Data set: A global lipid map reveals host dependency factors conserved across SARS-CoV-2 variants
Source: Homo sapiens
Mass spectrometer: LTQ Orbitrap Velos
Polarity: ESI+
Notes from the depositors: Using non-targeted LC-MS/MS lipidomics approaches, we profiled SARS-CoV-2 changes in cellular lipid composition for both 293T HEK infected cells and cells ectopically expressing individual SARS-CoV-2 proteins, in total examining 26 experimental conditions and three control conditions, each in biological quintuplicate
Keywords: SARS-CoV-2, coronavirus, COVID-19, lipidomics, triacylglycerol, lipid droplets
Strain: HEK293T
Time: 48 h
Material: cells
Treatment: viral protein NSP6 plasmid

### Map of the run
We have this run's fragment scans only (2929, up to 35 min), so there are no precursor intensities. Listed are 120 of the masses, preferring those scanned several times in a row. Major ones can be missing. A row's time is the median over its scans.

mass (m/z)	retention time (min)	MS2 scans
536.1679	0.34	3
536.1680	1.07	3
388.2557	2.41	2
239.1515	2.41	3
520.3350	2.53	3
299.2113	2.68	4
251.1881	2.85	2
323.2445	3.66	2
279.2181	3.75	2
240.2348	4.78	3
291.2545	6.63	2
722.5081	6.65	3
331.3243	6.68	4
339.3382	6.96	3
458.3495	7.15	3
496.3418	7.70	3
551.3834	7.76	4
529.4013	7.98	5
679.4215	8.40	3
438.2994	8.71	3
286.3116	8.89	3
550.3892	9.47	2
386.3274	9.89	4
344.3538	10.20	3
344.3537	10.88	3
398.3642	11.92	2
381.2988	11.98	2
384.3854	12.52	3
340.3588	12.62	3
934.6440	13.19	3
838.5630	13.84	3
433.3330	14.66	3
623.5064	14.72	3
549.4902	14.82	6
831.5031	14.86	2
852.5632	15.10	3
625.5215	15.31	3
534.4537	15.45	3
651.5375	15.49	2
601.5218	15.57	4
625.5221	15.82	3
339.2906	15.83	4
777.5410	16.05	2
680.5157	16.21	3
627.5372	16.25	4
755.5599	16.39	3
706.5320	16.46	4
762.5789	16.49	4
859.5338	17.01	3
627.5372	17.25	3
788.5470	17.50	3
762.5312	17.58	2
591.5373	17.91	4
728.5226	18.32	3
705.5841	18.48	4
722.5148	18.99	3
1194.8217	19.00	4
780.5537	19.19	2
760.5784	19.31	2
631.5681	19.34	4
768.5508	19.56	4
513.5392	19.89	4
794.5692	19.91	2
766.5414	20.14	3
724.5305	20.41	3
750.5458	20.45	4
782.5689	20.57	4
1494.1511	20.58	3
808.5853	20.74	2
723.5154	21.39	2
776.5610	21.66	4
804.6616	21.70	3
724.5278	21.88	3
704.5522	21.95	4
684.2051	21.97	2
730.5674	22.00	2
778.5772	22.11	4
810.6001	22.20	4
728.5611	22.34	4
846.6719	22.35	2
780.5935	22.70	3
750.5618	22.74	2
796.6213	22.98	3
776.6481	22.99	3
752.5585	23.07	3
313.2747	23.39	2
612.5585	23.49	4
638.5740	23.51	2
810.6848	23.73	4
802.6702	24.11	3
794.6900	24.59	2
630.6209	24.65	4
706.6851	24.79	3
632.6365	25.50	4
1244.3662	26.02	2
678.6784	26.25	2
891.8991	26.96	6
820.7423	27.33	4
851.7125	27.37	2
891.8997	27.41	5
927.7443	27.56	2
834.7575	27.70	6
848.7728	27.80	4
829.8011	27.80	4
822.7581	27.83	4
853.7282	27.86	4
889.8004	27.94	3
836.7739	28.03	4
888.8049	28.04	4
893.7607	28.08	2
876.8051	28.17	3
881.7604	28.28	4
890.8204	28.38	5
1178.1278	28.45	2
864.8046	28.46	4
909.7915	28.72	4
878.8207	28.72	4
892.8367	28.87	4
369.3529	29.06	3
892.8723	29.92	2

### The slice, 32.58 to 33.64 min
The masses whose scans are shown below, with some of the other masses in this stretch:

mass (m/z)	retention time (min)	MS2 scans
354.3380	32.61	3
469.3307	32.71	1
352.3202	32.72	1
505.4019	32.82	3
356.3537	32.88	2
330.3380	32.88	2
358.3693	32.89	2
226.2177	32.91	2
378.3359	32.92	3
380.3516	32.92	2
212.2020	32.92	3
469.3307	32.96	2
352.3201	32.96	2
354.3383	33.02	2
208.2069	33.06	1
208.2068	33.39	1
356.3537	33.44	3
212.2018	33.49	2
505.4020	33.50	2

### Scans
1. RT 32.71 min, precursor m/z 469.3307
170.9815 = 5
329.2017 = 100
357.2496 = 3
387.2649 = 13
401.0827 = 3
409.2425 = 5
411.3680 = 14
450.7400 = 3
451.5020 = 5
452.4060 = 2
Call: Ion formula probably C28H46NaO4+. A better scan would help confirm this. Some main peaks are unassigned, so the spectrum may be mixed.

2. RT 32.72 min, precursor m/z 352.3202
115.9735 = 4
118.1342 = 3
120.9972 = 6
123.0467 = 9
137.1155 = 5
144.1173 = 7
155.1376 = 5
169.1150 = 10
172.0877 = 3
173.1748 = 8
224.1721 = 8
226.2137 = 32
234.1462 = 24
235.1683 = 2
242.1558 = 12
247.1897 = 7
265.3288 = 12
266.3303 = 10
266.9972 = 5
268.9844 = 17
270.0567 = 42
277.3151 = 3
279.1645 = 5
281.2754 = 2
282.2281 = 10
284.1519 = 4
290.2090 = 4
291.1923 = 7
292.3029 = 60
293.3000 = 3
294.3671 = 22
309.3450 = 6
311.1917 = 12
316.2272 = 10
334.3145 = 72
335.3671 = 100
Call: Ion formula probably C20H43NNaO2+. This ion alone may not settle the call. Some main peaks are unassigned, so the spectrum may be mixed.

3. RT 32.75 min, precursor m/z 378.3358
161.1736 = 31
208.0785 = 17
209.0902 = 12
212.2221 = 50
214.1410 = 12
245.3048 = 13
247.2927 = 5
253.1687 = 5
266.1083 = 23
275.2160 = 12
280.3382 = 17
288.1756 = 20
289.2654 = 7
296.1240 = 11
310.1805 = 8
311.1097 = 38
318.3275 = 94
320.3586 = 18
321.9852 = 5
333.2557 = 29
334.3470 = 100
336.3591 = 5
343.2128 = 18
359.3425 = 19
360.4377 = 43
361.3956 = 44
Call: Ion formula probably C22H45NNaO2+. This ion alone may not settle the call. Some main peaks are unassigned, so the spectrum may be mixed.

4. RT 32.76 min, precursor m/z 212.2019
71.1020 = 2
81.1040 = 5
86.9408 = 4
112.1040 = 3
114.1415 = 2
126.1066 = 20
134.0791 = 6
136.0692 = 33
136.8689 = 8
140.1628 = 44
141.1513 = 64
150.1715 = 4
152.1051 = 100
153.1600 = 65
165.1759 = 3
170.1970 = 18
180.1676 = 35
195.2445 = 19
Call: Composition C13H26NO+; not identified further. A better scan would help confirm this. Some main peaks are unassigned, so the spectrum may be mixed.

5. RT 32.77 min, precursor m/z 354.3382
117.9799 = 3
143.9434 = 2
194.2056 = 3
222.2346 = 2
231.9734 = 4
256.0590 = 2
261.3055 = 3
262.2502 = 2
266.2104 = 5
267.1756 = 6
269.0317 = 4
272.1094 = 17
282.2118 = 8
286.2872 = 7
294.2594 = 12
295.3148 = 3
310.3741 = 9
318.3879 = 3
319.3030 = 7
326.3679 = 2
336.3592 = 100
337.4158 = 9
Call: Ion formula probably C22H44NO2+. Some main peaks are unassigned, so the spectrum may be mixed.

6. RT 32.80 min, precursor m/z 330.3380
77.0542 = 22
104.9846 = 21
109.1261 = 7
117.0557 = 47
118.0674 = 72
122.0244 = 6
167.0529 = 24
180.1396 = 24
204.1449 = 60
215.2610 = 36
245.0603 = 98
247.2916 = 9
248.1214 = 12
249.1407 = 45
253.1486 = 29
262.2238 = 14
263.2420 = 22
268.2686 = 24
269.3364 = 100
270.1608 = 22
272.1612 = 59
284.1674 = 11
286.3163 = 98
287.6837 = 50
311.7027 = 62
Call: Ion formula probably C20H44NO2+. Some main peaks are unassigned, so the spectrum may be mixed.

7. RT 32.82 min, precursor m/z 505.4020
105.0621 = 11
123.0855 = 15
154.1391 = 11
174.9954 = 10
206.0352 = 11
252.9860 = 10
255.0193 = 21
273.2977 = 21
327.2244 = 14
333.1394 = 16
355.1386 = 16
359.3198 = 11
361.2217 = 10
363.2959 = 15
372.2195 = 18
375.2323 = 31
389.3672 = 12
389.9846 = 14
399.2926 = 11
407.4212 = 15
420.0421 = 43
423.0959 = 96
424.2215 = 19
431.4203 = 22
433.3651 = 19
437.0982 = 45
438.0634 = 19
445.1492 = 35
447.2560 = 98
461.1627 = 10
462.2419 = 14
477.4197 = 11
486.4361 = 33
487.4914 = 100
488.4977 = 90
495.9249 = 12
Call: Ion formula probably C30H53N2O4+. A better scan would help confirm this. Some main peaks are unassigned, so the spectrum may be mixed.

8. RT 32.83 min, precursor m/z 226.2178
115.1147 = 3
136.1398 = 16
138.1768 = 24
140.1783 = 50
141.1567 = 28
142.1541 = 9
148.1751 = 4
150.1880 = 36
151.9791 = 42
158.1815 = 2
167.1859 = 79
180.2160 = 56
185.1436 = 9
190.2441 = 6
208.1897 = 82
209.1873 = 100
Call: Ion formula probably C14H28NO+. A better scan would help confirm this. Some main peaks are unassigned, so the spectrum may be mixed.

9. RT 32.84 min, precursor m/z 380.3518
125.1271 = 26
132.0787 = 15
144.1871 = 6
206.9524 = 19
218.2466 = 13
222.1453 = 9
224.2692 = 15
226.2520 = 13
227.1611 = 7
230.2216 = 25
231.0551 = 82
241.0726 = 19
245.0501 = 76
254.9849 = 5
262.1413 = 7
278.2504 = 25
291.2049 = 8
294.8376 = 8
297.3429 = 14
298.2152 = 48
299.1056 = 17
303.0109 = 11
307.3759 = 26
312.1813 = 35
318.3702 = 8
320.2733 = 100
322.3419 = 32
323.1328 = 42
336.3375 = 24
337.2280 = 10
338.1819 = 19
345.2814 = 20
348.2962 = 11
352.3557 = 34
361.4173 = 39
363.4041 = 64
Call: Composition C22H47NNaO2+; not identified further. This ion alone may not settle the call. Some main peaks are unassigned, so the spectrum may be mixed.

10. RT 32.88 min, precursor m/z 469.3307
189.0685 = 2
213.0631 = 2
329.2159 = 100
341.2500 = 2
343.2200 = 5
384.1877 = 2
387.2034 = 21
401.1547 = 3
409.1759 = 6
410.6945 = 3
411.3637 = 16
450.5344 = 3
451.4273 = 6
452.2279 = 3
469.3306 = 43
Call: Ion formula probably C28H46NaO4+. A better scan would help confirm this. Some main peaks are unassigned, so the spectrum may be mixed.

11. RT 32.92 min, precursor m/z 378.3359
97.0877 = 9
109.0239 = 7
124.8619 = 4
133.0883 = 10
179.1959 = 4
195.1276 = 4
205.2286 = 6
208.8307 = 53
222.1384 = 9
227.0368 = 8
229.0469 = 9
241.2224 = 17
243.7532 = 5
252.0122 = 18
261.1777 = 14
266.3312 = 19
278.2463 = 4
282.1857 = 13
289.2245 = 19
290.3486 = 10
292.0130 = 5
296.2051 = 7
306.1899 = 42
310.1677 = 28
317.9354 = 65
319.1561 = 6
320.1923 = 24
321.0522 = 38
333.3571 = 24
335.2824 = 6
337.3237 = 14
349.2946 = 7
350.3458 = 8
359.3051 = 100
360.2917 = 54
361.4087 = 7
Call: Composition C22H45NNaO2+; not identified further. This ion alone may not settle the call. Some main peaks are unassigned, so the spectrum may be mixed.

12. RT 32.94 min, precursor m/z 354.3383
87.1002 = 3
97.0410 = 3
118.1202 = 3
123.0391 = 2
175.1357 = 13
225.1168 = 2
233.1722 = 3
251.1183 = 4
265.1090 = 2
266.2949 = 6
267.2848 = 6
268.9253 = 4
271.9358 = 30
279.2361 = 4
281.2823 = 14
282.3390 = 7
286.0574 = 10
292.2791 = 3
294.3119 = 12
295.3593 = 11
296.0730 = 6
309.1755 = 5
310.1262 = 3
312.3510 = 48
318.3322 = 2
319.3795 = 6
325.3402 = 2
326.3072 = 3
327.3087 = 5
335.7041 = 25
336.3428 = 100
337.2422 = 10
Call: Ion formula probably C22H44NO2+. A better scan would help confirm this. Some main peaks are unassigned, so the spectrum may be mixed.

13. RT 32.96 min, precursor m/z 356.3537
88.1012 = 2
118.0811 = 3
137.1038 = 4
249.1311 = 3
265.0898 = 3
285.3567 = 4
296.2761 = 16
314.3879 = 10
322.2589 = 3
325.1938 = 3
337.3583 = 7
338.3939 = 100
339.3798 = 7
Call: Composition C22H46NO2+; not identified further. A better scan would help confirm this. Some main peaks are unassigned, so the spectrum may be mixed.

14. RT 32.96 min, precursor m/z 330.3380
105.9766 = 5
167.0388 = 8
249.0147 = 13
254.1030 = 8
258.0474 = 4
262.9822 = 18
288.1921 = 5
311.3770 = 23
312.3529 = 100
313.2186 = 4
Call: Ion formula probably C20H44NO2+. Some main peaks are unassigned, so the spectrum may be mixed.

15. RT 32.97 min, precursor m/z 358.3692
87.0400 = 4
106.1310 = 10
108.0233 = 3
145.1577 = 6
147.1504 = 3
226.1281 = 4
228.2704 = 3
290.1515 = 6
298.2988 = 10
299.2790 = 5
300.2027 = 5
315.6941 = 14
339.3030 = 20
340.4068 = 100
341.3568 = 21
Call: Ion formula probably C22H48NO2+.

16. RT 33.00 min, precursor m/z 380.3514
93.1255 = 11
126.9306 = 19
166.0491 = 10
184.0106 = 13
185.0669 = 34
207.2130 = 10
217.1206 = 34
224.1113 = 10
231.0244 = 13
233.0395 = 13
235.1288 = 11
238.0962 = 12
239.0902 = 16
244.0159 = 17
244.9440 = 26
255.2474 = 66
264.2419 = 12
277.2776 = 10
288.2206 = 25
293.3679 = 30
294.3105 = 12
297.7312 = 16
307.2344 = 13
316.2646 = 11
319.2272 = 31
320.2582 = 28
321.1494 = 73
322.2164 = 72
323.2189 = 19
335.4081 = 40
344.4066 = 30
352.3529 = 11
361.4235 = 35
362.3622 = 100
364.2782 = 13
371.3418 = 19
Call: Ion formula probably C22H47NNaO2+. This ion alone may not settle the call. Some main peaks are unassigned, so the spectrum may be mixed.

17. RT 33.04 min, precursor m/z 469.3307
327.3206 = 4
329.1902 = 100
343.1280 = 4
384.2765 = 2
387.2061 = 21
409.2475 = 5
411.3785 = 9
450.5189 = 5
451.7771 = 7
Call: Ion formula probably C28H46NaO4+. A better scan would help confirm this. Some main peaks are unassigned, so the spectrum may be mixed.

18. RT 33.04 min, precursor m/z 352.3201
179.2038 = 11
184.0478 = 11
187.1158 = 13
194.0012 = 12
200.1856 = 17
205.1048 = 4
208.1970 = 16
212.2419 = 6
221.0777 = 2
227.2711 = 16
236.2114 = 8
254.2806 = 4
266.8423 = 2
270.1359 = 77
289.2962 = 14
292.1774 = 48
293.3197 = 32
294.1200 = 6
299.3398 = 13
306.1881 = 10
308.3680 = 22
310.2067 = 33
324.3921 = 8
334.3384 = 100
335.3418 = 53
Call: Ion formula probably C20H43NNaO2+. This ion alone may not settle the call. Some main peaks are unassigned, so the spectrum may be mixed.

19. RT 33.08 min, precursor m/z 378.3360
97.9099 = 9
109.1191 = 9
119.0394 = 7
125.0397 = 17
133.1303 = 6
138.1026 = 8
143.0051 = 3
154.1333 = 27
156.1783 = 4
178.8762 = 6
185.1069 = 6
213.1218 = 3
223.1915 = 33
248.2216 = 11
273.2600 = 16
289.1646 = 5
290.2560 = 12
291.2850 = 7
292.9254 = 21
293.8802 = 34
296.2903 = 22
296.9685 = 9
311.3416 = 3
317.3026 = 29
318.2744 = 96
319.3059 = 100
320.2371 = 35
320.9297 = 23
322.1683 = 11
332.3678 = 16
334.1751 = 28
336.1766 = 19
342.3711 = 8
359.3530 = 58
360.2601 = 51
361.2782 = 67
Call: Ion formula probably C22H45NNaO2+. This ion alone may not settle the call. Some main peaks are unassigned, so the spectrum may be mixed.

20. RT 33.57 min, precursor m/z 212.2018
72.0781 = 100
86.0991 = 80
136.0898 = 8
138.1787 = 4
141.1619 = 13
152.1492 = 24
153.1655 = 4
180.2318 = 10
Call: Ion formula probably C13H26NO+. Some main peaks are unassigned, so the spectrum may be mixed.

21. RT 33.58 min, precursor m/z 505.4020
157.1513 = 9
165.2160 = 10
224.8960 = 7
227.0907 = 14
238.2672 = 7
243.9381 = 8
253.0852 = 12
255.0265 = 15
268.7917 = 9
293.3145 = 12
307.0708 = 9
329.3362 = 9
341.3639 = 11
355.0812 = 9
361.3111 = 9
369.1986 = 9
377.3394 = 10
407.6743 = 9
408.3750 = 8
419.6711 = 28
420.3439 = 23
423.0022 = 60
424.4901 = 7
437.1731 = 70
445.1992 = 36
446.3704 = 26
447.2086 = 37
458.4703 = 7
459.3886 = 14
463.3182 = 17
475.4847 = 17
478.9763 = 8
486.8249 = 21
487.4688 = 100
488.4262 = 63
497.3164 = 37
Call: Ion formula probably C30H53N2O4+. A better scan would help confirm this. Some main peaks are unassigned, so the spectrum may be mixed.

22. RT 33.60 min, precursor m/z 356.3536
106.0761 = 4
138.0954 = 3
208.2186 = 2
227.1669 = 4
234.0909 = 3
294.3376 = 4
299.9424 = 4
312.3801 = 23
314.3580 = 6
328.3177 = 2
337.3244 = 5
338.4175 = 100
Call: Ion formula probably C22H46NO2+. Some main peaks are unassigned, so the spectrum may be mixed.

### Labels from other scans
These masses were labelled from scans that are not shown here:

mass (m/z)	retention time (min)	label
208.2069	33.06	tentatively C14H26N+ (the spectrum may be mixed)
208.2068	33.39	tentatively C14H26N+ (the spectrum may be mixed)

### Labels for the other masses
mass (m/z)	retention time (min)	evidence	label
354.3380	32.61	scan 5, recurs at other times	tentatively C22H44NO2+ (the spectrum may be mixed) (perhaps background, or a peak's tail)
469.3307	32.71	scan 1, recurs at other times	tentatively C28H46NaO4+ (the spectrum may be mixed) (perhaps background, or a peak's tail)
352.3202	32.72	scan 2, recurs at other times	tentatively C20H43NNaO2+ (the spectrum may be mixed) (perhaps background, or a peak's tail)
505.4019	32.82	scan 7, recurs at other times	tentatively C30H53N2O4+ (the spectrum may be mixed) (perhaps background, or a peak's tail)
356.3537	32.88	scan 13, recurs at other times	probably C22H46NO2+ (the spectrum may be mixed) (perhaps background, or a peak's tail)
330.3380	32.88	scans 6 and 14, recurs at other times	tentatively C20H44NO2+ (the spectrum may be mixed) (perhaps background, or a peak's tail)
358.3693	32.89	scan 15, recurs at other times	tentatively C22H48NO2+ (perhaps background, or a peak's tail)
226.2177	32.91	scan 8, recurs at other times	tentatively C14H28NO+ (the spectrum may be mixed) (perhaps background, or a peak's tail)
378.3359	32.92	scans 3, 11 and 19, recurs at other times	tentatively C22H45NNaO2+ (the spectrum may be mixed) (perhaps background, or a peak's tail)
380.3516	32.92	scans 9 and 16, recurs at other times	probably C22H47NNaO2+ (the spectrum may be mixed) (perhaps background, or a peak's tail)
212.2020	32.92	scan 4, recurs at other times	probably C13H26NO+ (the spectrum may be mixed) (perhaps background, or a peak's tail)
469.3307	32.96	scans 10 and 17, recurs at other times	tentatively C28H46NaO4+ (the spectrum may be mixed) (perhaps background, or a peak's tail)
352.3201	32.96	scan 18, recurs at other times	tentatively C20H43NNaO2+ (the spectrum may be mixed) (perhaps background, or a peak's tail)
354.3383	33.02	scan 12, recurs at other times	tentatively C22H44NO2+ (the spectrum may be mixed) (perhaps background, or a peak's tail)
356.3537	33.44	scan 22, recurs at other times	tentatively C22H46NO2+ (the spectrum may be mixed) (perhaps background, or a peak's tail)
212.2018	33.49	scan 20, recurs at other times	tentatively C13H26NO+ (the spectrum may be mixed) (perhaps background, or a peak's tail)
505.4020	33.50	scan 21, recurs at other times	tentatively C30H53N2O4+ (the spectrum may be mixed) (perhaps background, or a peak's tail)